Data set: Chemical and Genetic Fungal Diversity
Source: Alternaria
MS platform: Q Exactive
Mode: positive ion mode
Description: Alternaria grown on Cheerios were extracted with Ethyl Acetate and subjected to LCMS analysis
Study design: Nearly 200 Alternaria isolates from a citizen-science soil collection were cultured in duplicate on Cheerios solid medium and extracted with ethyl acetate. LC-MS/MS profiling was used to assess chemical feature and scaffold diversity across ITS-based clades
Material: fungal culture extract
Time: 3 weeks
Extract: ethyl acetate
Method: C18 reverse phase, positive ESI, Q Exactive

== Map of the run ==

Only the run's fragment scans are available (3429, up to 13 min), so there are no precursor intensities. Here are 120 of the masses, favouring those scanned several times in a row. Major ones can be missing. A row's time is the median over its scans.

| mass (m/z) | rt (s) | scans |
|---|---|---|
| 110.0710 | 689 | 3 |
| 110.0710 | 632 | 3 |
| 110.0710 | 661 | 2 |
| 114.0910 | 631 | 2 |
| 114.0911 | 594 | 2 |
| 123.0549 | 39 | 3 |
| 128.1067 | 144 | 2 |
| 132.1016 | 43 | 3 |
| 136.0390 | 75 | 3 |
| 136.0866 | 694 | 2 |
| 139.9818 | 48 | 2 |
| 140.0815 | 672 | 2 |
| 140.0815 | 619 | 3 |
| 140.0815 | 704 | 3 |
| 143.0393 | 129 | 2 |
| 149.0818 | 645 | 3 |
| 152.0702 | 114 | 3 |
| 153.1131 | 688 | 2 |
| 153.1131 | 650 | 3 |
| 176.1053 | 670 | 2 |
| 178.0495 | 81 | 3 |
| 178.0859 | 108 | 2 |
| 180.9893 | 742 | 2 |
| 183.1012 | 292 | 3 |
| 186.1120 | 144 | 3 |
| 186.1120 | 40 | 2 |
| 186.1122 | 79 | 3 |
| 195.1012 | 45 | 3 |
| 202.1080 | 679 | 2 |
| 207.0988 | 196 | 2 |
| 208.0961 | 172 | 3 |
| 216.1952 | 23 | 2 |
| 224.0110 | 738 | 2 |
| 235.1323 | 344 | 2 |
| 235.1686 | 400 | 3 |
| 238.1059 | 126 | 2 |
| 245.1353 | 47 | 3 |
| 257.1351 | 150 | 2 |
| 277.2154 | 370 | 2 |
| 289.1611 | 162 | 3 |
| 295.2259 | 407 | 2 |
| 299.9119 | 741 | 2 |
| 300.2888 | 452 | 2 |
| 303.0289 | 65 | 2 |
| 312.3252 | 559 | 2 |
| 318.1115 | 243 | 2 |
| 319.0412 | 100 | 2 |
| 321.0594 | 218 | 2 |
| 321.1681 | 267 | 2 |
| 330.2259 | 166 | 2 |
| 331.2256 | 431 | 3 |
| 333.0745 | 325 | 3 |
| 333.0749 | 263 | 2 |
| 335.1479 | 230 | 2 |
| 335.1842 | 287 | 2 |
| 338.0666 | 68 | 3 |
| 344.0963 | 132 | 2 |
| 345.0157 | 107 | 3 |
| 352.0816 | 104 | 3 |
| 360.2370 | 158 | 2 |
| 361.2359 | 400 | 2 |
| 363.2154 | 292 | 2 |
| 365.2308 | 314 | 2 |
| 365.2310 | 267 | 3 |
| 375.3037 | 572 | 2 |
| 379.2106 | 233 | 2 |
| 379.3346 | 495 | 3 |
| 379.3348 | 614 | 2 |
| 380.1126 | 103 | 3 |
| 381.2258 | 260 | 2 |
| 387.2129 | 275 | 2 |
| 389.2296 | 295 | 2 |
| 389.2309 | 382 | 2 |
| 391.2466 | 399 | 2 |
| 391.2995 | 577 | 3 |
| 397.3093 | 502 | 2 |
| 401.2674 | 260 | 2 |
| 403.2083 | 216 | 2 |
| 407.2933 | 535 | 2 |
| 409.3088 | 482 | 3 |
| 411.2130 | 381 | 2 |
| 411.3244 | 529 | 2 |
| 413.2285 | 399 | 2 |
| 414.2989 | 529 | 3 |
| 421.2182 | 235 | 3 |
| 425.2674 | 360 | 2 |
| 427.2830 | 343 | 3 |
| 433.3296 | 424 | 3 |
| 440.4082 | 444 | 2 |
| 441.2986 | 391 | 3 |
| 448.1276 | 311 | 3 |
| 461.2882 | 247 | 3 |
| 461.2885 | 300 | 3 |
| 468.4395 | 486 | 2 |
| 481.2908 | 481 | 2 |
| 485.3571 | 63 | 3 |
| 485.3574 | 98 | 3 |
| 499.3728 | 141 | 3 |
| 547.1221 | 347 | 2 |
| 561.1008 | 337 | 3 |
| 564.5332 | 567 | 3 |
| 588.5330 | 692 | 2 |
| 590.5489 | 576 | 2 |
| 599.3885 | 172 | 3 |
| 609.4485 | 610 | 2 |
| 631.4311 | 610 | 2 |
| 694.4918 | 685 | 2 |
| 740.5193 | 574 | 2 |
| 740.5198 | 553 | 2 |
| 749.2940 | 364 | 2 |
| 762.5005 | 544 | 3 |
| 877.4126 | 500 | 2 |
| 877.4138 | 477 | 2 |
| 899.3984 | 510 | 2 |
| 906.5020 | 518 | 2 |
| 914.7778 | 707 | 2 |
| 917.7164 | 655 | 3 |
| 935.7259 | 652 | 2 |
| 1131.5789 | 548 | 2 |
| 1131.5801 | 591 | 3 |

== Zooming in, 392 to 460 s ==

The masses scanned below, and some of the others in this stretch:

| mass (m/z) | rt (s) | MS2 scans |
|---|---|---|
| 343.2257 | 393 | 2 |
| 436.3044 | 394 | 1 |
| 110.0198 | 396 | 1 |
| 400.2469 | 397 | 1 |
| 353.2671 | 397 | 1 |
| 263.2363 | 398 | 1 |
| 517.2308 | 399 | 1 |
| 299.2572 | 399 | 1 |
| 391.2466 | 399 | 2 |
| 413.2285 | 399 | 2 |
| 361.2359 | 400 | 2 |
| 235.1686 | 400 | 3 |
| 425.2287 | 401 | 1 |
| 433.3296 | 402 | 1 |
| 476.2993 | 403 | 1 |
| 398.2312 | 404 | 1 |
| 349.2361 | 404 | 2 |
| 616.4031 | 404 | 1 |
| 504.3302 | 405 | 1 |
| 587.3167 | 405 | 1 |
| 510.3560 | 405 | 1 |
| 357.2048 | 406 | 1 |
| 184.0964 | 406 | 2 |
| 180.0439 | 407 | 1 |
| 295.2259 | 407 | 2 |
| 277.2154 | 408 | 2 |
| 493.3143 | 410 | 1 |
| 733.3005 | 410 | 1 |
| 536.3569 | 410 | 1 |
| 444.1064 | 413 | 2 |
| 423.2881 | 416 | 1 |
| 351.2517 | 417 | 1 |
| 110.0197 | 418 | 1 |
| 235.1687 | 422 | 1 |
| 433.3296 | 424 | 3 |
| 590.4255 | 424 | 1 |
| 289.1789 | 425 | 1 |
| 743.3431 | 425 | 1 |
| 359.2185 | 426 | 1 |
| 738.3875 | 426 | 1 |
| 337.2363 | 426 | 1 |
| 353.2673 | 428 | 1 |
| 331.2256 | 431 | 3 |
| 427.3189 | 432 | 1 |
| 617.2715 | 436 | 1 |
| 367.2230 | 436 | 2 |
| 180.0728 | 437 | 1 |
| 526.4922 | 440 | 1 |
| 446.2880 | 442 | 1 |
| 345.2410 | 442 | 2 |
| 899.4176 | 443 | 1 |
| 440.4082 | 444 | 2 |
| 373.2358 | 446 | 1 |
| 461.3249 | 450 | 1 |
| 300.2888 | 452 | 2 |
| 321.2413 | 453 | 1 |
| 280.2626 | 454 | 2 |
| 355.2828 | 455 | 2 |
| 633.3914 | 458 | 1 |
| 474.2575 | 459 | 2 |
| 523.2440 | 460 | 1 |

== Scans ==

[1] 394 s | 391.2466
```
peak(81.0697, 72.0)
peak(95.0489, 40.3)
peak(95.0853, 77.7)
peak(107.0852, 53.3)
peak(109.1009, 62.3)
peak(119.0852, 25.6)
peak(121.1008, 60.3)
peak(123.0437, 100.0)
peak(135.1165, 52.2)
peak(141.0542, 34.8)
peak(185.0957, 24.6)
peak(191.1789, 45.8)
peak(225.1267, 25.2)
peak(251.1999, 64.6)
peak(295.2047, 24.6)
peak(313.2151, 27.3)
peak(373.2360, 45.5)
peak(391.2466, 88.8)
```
Composition C23H35O5+; not identified further. Estimated probability 1.00. Class: Prenol lipids.
Annotated peaks: 391.2466 precursor | 373.2360 C23H33O4+ (H2O lost) | 313.2151 C21H29O2+ (C2H6O3 lost) | 295.2047 C21H27O+ | 251.1999 C16H27O2+ | 191.1789 C14H23+ | 185.0957 C13H13O+ | 141.0542 C7H9O3+ | 135.1165 C10H15+ | 123.0437 C7H7O2+ | 121.1008 C9H13+ | 119.0852 C9H11+ | 109.1009 C8H13+ | 107.0852 C8H11+ | 95.0853 C7H11+ | 95.0489 C6H7O+ | 81.0697 C6H9+

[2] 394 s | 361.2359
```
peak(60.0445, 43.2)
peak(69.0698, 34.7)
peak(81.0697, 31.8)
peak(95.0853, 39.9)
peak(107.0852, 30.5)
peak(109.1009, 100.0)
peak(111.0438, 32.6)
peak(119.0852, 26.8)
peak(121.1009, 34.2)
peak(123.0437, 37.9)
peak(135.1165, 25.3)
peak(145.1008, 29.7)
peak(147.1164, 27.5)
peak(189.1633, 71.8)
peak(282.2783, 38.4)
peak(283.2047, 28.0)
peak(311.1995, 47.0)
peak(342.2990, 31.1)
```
Composition C22H33O4+; not identified further. Estimated probability 1.00. Class: Prenol lipids.
Annotated peaks: 311.1995 C21H27O2+ | 283.2047 C20H27O+ (C2H6O3 lost) | 189.1633 C14H21+ | 147.1164 C11H15+ | 145.1008 C11H13+ | 135.1165 C10H15+ | 123.0437 C7H7O2+ | 121.1009 C9H13+ | 119.0852 C9H11+ | 111.0438 C6H7O2+ | 109.1009 C8H13+ | 107.0852 C8H11+ | 95.0853 C7H11+ | 81.0697 C6H9+ | 69.0698 C5H9+

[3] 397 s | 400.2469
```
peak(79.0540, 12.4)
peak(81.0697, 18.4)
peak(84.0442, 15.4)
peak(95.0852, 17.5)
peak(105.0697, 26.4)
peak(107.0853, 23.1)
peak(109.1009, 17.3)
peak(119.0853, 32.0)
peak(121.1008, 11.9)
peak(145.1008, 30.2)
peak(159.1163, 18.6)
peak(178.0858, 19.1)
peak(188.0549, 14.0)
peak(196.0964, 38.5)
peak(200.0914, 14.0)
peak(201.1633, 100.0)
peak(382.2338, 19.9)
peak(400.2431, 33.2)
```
Level 3: C24H33NO4 | [M+H]+ | Altersetin or isomer | CC=CC=CC1C=CC2CC(C)CCC2C1(C)C(O)=C1C(=O)C(C(C)O)N=C1O Ambiguous: CC=CC=CC1C=CC2CC(C)CCC2C1(C)C(=O)c1c(O)[nH]c(C(C)O)c1O fits too. (Organoheterocyclic compounds > Pyrrolines).
Annotated peaks: 400.2431 precursor | 201.1633 C15H21+ | 196.0964 C10H14NO3+ | 178.0858 C10H12NO2+ | 159.1163 C12H15+ | 145.1008 C11H13+ | 121.1008 C9H13+ | 119.0853 C9H11+ | 109.1009 C8H13+ | 107.0853 C8H11+ | 105.0697 C8H9+ | 95.0852 C7H11+ | 84.0442 C4H6NO+ | 81.0697 C6H9+ | 79.0540 C6H7+

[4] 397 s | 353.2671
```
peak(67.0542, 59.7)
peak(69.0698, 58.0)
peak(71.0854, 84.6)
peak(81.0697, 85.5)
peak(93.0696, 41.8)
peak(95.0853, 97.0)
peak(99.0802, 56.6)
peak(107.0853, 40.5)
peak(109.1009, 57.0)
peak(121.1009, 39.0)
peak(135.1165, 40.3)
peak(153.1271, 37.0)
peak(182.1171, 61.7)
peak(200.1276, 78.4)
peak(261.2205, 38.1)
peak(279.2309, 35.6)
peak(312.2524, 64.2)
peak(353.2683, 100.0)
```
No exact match. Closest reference: 8-hydroxy-8-(3-octyloxiran-2-yl)octanoic acid, CCCCCCCCC1OC1C(O)CCCCCCC(=O)O ([M+H-H2O]+ 297.2424), shifted by +56.0262 (+C3H4O). That gives C21H37O4+. The scaffold is a hypothesis.
Annotated peaks: 353.2683 precursor | 279.2309 C18H31O2+ (C3H6O2 lost) | 261.2205 C18H29O+ (C3H8O3 lost) | 153.1271 C10H17O+ | 135.1165 C10H15+ | 121.1009 C9H13+ | 109.1009 C8H13+ | 107.0853 C8H11+ | 95.0853 C7H11+ | 93.0696 C7H9+ | 81.0697 C6H9+ | 71.0854 C5H11+ | 69.0698 C5H9+ | 67.0542 C5H7+

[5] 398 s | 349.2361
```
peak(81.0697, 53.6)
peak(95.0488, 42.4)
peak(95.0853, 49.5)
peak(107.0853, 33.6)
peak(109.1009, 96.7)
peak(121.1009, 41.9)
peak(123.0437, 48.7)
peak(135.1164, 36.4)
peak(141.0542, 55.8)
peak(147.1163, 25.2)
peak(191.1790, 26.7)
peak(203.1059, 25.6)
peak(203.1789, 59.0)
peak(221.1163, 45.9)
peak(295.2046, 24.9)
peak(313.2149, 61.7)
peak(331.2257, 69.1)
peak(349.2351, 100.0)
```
Composition C21H33O4+; not identified further. Estimated probability 1.00. Class: Prenol lipids.
Annotated peaks: 349.2351 precursor | 331.2257 C21H31O3+ (H2O lost) | 313.2149 C21H29O2+ (2 H2O lost) | 295.2046 C21H27O+ (3 H2O lost) | 221.1163 C13H17O3+ | 203.1789 C15H23+ | 203.1059 C13H15O2+ | 191.1790 C14H23+ | 147.1163 C11H15+ | 141.0542 C7H9O3+ | 135.1164 C10H15+ | 123.0437 C7H7O2+ | 121.1009 C9H13+ | 109.1009 C8H13+ | 107.0853 C8H11+ | 95.0853 C7H11+ | 95.0488 C6H7O+ | 81.0697 C6H9+

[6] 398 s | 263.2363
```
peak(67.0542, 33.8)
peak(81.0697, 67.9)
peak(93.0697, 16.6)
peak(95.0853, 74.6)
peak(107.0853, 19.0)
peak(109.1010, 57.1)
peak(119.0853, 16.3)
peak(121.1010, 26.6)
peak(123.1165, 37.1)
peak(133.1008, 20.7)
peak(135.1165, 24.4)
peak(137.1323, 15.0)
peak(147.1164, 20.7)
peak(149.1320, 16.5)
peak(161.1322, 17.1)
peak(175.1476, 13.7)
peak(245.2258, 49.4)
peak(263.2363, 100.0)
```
Composition C18H31O+; not identified further. Estimated probability 1.00. Class: Fatty Acyls.
Annotated peaks: 263.2363 precursor | 245.2258 C18H29+ (H2O lost) | 175.1476 C13H19+ (C5H12O lost) | 161.1322 C12H17+ | 149.1320 C11H17+ | 147.1164 C11H15+ | 137.1323 C10H17+ | 135.1165 C10H15+ | 133.1008 C10H13+ | 123.1165 C9H15+ | 121.1010 C9H13+ | 119.0853 C9H11+ | 109.1010 C8H13+ | 107.0853 C8H11+ | 95.0853 C7H11+ | 93.0697 C7H9+ | 81.0697 C6H9+ | 67.0542 C5H7+

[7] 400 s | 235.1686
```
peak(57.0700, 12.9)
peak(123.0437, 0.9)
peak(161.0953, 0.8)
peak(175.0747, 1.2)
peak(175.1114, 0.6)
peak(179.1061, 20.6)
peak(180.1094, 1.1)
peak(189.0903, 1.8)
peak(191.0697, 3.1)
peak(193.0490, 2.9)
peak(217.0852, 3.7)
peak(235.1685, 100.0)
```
Ion C15H23O2+, likely [M+H]+ of C15H22O2; structure open. Estimated probability 0.94.
Annotated peaks: 235.1685 precursor | 179.1061 C11H15O2+ (C4H8 lost) | 123.0437 C7H7O2+ | 57.0700 C4H9+
Structure candidates for C15H22O2 [M+H]+, most likely first: 3,5-Ditert-butyl-4-hydroxybenzaldehyde, CC(C)(C)c1cc(C=O)cc(C(C)(C)C)c1O (0.38) | 3,5-Di-tert-butylsalicylaldehyde, CC(C)(C)c1cc(C=O)c(O)c(C(C)(C)C)c1 (0.19) | 3,5-Di-tert-butylbenzoic acid, CC(C)(C)c1cc(C(=O)O)cc(C(C)(C)C)c1 (0.04) | other (0.39)

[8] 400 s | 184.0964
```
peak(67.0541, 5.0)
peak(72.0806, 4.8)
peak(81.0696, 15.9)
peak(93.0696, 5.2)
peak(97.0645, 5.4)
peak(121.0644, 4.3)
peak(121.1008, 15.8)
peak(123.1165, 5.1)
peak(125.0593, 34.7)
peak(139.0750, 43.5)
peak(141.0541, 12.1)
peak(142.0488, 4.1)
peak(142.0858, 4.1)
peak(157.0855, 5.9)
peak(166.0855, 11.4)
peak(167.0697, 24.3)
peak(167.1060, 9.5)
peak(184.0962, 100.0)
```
Ion C9H14NO3+, likely [M+H]+ of C9H13NO3; structure open. Estimated probability 0.93.
Annotated peaks: 184.0962 precursor | 167.0697 C9H11O3+ (NH3 lost) | 166.0855 C9H12NO2+ (H2O lost) | 157.0855 C8H13O3+ (HCN lost) | 142.0858 C7H12NO2+ (C2H2O lost) | 142.0488 C6H8NO3+ (C3H6 lost) | 141.0541 C7H9O3+ (C2H5N lost) | 139.0750 C8H11O2+ (CH3NO lost) | 125.0593 C7H9O2+ (C2H5NO lost) | 121.0644 C8H9O+ (CH5NO2 lost) | 97.0645 C6H9O+ (C3H5NO2 lost) | 93.0696 C7H9+ (C2H5NO3 lost) | 81.0696 C6H9+ | 72.0806 C4H10N+ | 67.0541 C5H7+
Structure candidates for C9H13NO3 [M+H]+, most likely first: 3-Aipta, CC(=O)C1=C(O)C(C(C)C)NC1=O (0.20) | other (0.80)

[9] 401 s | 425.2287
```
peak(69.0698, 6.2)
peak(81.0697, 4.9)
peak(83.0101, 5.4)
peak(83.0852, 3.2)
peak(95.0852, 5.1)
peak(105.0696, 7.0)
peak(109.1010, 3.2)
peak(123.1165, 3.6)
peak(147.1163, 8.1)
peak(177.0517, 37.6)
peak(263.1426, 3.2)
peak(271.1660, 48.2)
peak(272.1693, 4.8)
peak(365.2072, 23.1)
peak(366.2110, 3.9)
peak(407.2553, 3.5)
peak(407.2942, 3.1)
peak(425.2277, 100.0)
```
Ion C24H34NaO5+, likely [M+Na]+ of C24H34O5; structure open. Estimated probability 0.96.
Annotated peaks: 425.2277 precursor | 365.2072 C22H30NaO3+ (C2H4O2 lost) | 271.1660 C16H24NaO2+ | 177.0517 C8H10NaO3+ | 147.1163 C11H15+ | 123.1165 C9H15+ | 109.1010 C8H13+ | 105.0696 C8H9+ | 95.0852 C7H11+ | 83.0852 C6H11+ | 83.0101 C2H4NaO2+ | 81.0697 C6H9+ | 69.0698 C5H9+

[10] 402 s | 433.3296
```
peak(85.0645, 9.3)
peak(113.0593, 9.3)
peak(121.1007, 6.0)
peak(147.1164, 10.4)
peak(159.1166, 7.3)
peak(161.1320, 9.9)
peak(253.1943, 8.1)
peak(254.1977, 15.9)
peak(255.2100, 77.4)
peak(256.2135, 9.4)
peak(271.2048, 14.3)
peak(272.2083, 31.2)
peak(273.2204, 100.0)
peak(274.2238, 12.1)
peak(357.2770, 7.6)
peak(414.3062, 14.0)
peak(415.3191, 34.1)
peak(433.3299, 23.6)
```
Composition C27H45O4+; not identified further. Estimated probability 0.99.
Annotated peaks: 433.3299 precursor | 415.3191 C27H43O3+ (H2O lost) | 357.2770 C24H37O2+ (C3H8O2 lost) | 273.2204 C19H29O+ | 271.2048 C19H27O+ | 255.2100 C19H27+ | 161.1320 C12H17+ | 159.1166 C12H15+ | 147.1164 C11H15+ | 121.1007 C9H13+ | 113.0593 C6H9O2+ | 85.0645 C5H9O+

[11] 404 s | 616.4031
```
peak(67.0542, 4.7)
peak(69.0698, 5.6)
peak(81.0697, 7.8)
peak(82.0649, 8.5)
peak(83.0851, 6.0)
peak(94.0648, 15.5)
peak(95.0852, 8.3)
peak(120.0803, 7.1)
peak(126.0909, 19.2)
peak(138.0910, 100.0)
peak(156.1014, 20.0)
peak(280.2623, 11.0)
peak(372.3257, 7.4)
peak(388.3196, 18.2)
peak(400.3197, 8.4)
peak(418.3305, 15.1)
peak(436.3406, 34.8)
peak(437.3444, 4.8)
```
Composition C32H58NO10+; not identified further. Estimated probability 0.92.
Annotated peaks: 436.3406 C26H46NO4+ | 418.3305 C26H44NO3+ | 388.3196 C25H42NO2+ | 372.3257 C25H42NO+ | 280.2623 C18H34NO+ | 156.1014 C8H14NO2+ | 138.0910 C8H12NO+ | 126.0909 C7H12NO+ | 120.0803 C8H10N+ | 95.0852 C7H11+ | 94.0648 C6H8N+ | 83.0851 C6H11+ | 82.0649 C5H8N+ | 81.0697 C6H9+ | 69.0698 C5H9+ | 67.0542 C5H7+

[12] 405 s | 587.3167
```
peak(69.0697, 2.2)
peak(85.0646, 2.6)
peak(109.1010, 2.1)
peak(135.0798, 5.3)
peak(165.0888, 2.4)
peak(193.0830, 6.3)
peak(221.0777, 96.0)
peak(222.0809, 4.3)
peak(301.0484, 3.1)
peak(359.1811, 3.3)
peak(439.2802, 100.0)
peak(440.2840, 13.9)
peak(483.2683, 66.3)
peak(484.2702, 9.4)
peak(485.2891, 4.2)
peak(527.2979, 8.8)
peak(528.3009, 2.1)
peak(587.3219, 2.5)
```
Tentative composition C31H48NaO9+. Estimated probability 0.51.
Annotated peaks: 587.3219 precursor | 485.2891 C29H41O6+ | 439.2802 C26H40NaO4+ | 221.0777 C10H14NaO4+ | 193.0830 C9H14NaO3+ | 135.0798 C9H11O+

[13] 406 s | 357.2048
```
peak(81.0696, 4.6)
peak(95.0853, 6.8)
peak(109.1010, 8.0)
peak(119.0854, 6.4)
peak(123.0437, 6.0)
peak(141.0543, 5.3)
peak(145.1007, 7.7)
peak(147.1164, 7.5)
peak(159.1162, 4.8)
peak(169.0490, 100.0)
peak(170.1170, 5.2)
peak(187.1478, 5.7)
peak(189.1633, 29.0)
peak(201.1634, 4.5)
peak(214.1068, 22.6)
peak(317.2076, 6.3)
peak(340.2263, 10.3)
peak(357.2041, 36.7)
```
Ion C22H29O4+, likely [M+H]+ of C22H28O4; structure open. Estimated probability 0.71.
Annotated peaks: 357.2041 precursor | 201.1634 C15H21+ | 189.1633 C14H21+ | 187.1478 C14H19+ | 169.0490 C8H9O4+ | 159.1162 C12H15+ | 147.1164 C11H15+ | 145.1007 C11H13+ | 141.0543 C7H9O3+ | 123.0437 C7H7O2+ | 119.0854 C9H11+ | 109.1010 C8H13+ | 95.0853 C7H11+ | 81.0696 C6H9+

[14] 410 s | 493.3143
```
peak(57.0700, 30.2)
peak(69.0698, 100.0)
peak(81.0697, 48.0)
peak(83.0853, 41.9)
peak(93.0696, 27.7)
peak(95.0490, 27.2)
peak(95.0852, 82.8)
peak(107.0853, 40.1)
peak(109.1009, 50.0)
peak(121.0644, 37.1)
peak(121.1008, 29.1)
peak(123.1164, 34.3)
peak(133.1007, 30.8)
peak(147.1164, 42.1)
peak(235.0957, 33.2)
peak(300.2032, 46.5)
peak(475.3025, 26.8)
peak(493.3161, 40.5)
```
Composition C28H45O7+; not identified further. Estimated probability 0.97.
Annotated peaks: 493.3161 precursor | 475.3025 C28H43O6+ (H2O lost) | 235.0957 C13H15O4+ | 147.1164 C11H15+ | 133.1007 C10H13+ | 123.1164 C9H15+ | 121.1008 C9H13+ | 121.0644 C8H9O+ | 109.1009 C8H13+ | 107.0853 C8H11+ | 95.0852 C7H11+ | 95.0490 C6H7O+ | 93.0696 C7H9+ | 83.0853 C6H11+ | 81.0697 C6H9+ | 69.0698 C5H9+ | 57.0700 C4H9+

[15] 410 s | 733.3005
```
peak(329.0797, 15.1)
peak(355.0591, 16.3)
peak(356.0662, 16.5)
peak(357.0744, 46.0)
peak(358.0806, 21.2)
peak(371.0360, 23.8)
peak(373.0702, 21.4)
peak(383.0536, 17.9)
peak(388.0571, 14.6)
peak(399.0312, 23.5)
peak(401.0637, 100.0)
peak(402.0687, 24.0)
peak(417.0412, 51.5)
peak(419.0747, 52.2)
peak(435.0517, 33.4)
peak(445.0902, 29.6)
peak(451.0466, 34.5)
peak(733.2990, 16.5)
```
Not annotated.

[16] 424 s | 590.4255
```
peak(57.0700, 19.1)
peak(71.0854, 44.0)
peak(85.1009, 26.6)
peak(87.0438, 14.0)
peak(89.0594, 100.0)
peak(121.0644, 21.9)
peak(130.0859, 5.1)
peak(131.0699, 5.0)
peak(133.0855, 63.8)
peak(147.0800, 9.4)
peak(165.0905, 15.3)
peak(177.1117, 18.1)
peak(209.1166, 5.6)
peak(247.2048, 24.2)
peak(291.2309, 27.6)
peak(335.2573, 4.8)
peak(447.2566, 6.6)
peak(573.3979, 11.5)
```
Composition C31H60NO9+; not identified further. Estimated probability 1.00. Class: Phenol ethers.
Annotated peaks: 573.3979 C31H57O9+ (NH3 lost) | 447.2566 C22H39O9+ | 291.2309 C19H31O2+ | 247.2048 C17H27O+ | 209.1166 C12H17O3+ | 165.0905 C10H13O2+ | 147.0800 C10H11O+ | 131.0699 C6H11O3+ | 121.0644 C8H9O+ | 87.0438 C4H7O2+ | 85.1009 C6H13+ | 71.0854 C5H11+ | 57.0700 C4H9+

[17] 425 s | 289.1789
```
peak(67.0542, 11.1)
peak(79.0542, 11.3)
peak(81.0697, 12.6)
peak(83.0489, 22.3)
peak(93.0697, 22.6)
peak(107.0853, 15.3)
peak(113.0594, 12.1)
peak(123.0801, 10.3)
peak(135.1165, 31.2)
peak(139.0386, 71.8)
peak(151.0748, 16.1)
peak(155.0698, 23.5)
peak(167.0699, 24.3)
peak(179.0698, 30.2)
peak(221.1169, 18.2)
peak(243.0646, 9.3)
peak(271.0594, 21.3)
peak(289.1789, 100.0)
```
Composition C18H25O3+; not identified further. Estimated probability 1.00.
Annotated peaks: 289.1789 precursor | 221.1169 C13H17O3+ (C5H8 lost) | 179.0698 C10H11O3+ | 167.0699 C9H11O3+ | 155.0698 C8H11O3+ | 151.0748 C9H11O2+ | 139.0386 C7H7O3+ | 135.1165 C10H15+ | 123.0801 C8H11O+ | 113.0594 C6H9O2+ | 107.0853 C8H11+ | 93.0697 C7H9+ | 83.0489 C5H7O+ | 81.0697 C6H9+ | 79.0542 C6H7+ | 67.0542 C5H7+

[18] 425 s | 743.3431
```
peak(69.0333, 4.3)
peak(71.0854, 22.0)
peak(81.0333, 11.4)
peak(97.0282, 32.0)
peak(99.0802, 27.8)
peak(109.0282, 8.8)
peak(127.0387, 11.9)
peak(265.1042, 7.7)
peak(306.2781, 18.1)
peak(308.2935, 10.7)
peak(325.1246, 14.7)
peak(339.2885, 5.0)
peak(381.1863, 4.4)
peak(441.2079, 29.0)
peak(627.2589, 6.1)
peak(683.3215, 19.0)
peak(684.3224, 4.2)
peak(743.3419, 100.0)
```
Ion C34H56NaO16+, likely [M+Na]+ of C34H56O16; structure open. Estimated probability 0.95. Class: Saccharolipids.
Annotated peaks: 743.3419 precursor | 683.3215 C32H52NaO14+ (C2H4O2 lost) | 627.2589 C28H44NaO14+ | 441.2079 C20H34NaO9+ | 381.1863 C18H30NaO7+ | 339.2885 C21H39O3+ | 325.1246 C14H22NaO7+ | 265.1042 C12H18NaO5+ | 127.0387 C6H7O3+ | 109.0282 C6H5O2+ | 99.0802 C6H11O+ | 97.0282 C5H5O2+ | 81.0333 C5H5O+ | 71.0854 C5H11+ | 69.0333 C4H5O+

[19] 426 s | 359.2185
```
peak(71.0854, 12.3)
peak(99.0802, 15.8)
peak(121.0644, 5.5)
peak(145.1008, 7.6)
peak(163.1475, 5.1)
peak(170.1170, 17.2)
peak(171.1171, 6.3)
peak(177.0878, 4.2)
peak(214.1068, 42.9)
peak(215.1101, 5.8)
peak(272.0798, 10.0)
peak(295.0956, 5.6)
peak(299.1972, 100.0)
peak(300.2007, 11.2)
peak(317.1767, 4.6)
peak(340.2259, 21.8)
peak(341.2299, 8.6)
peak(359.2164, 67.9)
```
Ion C20H32NaO4+, likely [M+Na]+ of C20H32O4; structure open. Estimated probability 0.95.
Annotated peaks: 359.2164 precursor | 299.1972 C18H28NaO2+ (C2H4O2 lost) | 177.0878 C9H14NaO2+ | 171.1171 C13H15+ | 163.1475 C12H19+ | 145.1008 C11H13+ | 121.0644 C8H9O+ | 99.0802 C6H11O+ | 71.0854 C5H11+

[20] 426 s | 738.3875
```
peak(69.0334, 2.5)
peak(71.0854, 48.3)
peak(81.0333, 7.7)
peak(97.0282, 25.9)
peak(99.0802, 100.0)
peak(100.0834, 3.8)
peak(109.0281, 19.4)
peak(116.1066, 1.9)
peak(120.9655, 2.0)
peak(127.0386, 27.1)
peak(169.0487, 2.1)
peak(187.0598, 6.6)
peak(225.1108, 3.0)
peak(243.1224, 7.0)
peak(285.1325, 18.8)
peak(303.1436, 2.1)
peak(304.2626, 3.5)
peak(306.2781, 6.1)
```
Comes out with scan 18, and together they fit one molecule, C34H56O16, as [M+Na]+ there and [M+NH4]+ here. The ion is then C34H60NO16+.
Annotated peaks: 306.2781 C20H36NO+ | 285.1325 C14H21O6+ | 243.1224 C12H19O5+ | 187.0598 C8H11O5+ | 127.0386 C6H7O3+ | 109.0281 C6H5O2+ | 99.0802 C6H11O+ | 97.0282 C5H5O2+ | 81.0333 C5H5O+ | 71.0854 C5H11+

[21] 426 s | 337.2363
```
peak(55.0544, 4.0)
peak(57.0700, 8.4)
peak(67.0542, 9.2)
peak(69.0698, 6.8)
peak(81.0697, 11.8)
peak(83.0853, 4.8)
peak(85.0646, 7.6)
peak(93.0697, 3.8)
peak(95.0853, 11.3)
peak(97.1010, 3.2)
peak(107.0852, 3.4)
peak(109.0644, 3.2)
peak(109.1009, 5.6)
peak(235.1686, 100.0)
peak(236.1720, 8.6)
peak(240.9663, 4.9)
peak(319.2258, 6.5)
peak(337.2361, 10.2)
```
Appears at about the same time as scan 19, and together they fit one molecule, C20H32O4, as [M+Na]+ there and [M+H]+ here. That would make the ion C20H33O4+.
Annotated peaks: 337.2361 precursor | 319.2258 C20H31O3+ (H2O lost) | 235.1686 C15H23O2+ | 109.1009 C8H13+ | 95.0853 C7H11+ | 85.0646 C5H9O+ | 83.0853 C6H11+ | 81.0697 C6H9+ | 69.0698 C5H9+ | 67.0542 C5H7+ | 57.0700 C4H9+ | 55.0544 C4H7+

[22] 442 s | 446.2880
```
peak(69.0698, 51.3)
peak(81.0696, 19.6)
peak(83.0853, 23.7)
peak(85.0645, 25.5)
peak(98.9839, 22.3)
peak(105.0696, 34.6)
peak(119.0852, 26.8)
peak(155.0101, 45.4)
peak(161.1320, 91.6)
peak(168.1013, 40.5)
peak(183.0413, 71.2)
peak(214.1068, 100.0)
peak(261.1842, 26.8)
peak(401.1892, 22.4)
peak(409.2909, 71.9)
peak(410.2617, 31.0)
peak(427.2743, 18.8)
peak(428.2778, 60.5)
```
Ion C26H40NO5+, likely [M+H]+ of C26H39NO5; structure open. Estimated probability 0.81.
Annotated peaks: 428.2778 C26H38NO4+ (H2O lost) | 261.1842 C17H25O2+ | 214.1068 C10H16NO4+ | 168.1013 C9H14NO2+ | 161.1320 C12H17+ | 119.0852 C9H11+ | 105.0696 C8H9+ | 85.0645 C5H9O+ | 83.0853 C6H11+ | 81.0696 C6H9+ | 69.0698 C5H9+

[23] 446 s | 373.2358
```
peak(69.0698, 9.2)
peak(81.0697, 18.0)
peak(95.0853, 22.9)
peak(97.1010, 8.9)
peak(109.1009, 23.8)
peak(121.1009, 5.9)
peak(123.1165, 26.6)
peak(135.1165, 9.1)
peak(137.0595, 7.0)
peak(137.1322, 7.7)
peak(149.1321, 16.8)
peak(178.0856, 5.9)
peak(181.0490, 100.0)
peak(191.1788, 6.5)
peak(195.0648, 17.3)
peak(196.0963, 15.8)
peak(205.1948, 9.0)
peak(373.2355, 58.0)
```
Composition C23H33O4+; not identified further. Estimated probability 0.93.
Annotated peaks: 373.2355 precursor | 205.1948 C15H25+ | 195.0648 C10H11O4+ | 191.1788 C14H23+ | 181.0490 C9H9O4+ | 149.1321 C11H17+ | 137.1322 C10H17+ | 137.0595 C8H9O2+ | 135.1165 C10H15+ | 123.1165 C9H15+ | 121.1009 C9H13+ | 109.1009 C8H13+ | 97.1010 C7H13+ | 95.0853 C7H11+ | 81.0697 C6H9+ | 69.0698 C5H9+

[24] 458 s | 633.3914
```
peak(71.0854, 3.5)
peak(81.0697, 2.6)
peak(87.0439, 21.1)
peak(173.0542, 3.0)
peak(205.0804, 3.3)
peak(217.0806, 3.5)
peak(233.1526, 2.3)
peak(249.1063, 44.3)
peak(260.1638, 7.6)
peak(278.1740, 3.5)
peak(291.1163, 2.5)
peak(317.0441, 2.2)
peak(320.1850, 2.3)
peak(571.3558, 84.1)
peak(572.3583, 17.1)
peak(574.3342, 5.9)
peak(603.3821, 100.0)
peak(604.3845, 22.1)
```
Precursor loses CH2O to 603.3821. Small ions: 87.0439 C4H7O2+.

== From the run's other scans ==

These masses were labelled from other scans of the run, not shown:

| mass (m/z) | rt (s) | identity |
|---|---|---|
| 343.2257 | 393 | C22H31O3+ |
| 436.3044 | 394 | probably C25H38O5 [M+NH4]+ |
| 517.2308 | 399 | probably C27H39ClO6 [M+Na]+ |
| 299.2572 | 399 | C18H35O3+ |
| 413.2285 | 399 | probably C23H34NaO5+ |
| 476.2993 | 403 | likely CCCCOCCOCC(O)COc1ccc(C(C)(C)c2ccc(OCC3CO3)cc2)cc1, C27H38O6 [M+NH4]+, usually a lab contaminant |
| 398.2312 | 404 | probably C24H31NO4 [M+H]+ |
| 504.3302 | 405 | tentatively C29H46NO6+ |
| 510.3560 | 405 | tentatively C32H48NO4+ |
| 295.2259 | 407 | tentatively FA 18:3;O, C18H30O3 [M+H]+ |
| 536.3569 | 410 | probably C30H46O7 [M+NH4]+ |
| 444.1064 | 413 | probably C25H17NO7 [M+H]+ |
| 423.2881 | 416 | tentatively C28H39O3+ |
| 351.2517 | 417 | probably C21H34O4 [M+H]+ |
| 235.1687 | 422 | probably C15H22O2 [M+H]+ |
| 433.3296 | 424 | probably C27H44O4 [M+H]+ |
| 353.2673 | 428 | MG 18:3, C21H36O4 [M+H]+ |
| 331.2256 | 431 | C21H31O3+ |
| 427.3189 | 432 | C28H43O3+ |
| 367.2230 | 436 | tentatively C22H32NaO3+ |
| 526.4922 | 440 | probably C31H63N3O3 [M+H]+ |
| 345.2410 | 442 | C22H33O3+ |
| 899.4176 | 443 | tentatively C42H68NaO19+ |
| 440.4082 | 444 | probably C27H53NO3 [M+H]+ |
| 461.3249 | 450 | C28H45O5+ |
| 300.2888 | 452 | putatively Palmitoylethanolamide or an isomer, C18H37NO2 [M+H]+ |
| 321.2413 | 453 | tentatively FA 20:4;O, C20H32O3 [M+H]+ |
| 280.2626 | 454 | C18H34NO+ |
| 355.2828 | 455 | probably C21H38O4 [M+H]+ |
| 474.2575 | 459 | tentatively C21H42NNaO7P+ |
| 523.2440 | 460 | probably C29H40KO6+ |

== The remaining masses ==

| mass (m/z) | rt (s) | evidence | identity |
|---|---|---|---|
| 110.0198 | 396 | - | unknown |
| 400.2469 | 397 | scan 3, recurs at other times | tentatively Altersetin or an isomer, C24H33NO4 [M+H]+ (perhaps background, or a peak's tail) |
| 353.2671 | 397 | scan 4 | C21H37O4+ |
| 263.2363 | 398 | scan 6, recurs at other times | C18H31O+ (perhaps background, or a peak's tail) |
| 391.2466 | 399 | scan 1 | C23H35O5+ |
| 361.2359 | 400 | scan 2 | C22H33O4+ |
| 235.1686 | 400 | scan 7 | probably C15H22O2 [M+H]+ |
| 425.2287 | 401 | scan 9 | probably C24H34O5 [M+Na]+ |
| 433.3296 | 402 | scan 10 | C27H45O4+ |
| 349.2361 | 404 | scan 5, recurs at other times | C21H33O4+ (perhaps background, or a peak's tail) |
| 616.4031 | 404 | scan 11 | C32H58NO10+ |
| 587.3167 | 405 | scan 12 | tentatively C31H48NaO9+ |
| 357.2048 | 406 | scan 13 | probably C22H28O4 [M+H]+ |
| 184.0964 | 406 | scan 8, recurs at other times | probably C9H13NO3 [M+H]+ (perhaps background, or a peak's tail) |
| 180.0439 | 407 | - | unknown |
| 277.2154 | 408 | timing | probably [M+H-H2O]+ of the molecule that gives 295.2259 (tentatively FA 18:3;O) |
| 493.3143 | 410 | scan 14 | C28H45O7+ |
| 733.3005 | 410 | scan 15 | unknown |
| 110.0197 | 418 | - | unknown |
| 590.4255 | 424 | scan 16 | C31H60NO9+ |
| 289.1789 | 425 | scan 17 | C18H25O3+ |
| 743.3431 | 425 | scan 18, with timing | probably [M+Na]+ of the molecule that gives 738.3875 (C34H56O16) |
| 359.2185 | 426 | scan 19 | probably C20H32O4 [M+Na]+ |
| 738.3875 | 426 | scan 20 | probably C34H56O16 [M+NH4]+ |
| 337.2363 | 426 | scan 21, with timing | probably [M+H]+ of the molecule that gives 359.2185 (C20H32O4) |
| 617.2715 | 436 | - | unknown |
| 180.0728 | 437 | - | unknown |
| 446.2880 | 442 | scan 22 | probably C26H39NO5 [M+H]+ |
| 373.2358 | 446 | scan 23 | C23H33O4+ |
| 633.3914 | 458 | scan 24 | unknown |

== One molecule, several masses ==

- At 407 s, 2 masses probably come from one molecule, tentatively FA 18:3;O (C18H30O3): 295.2259 [M+H]+ and 277.2154 [M+H-H2O]+.
- At 426 s, 2 masses probably come from one molecule, C20H32O4: 359.2185 [M+Na]+ and 337.2363 [M+H]+.
- At 426 s, 2 masses probably come from one molecule, C34H56O16: 738.3875 [M+NH4]+ and 743.3431 [M+Na]+.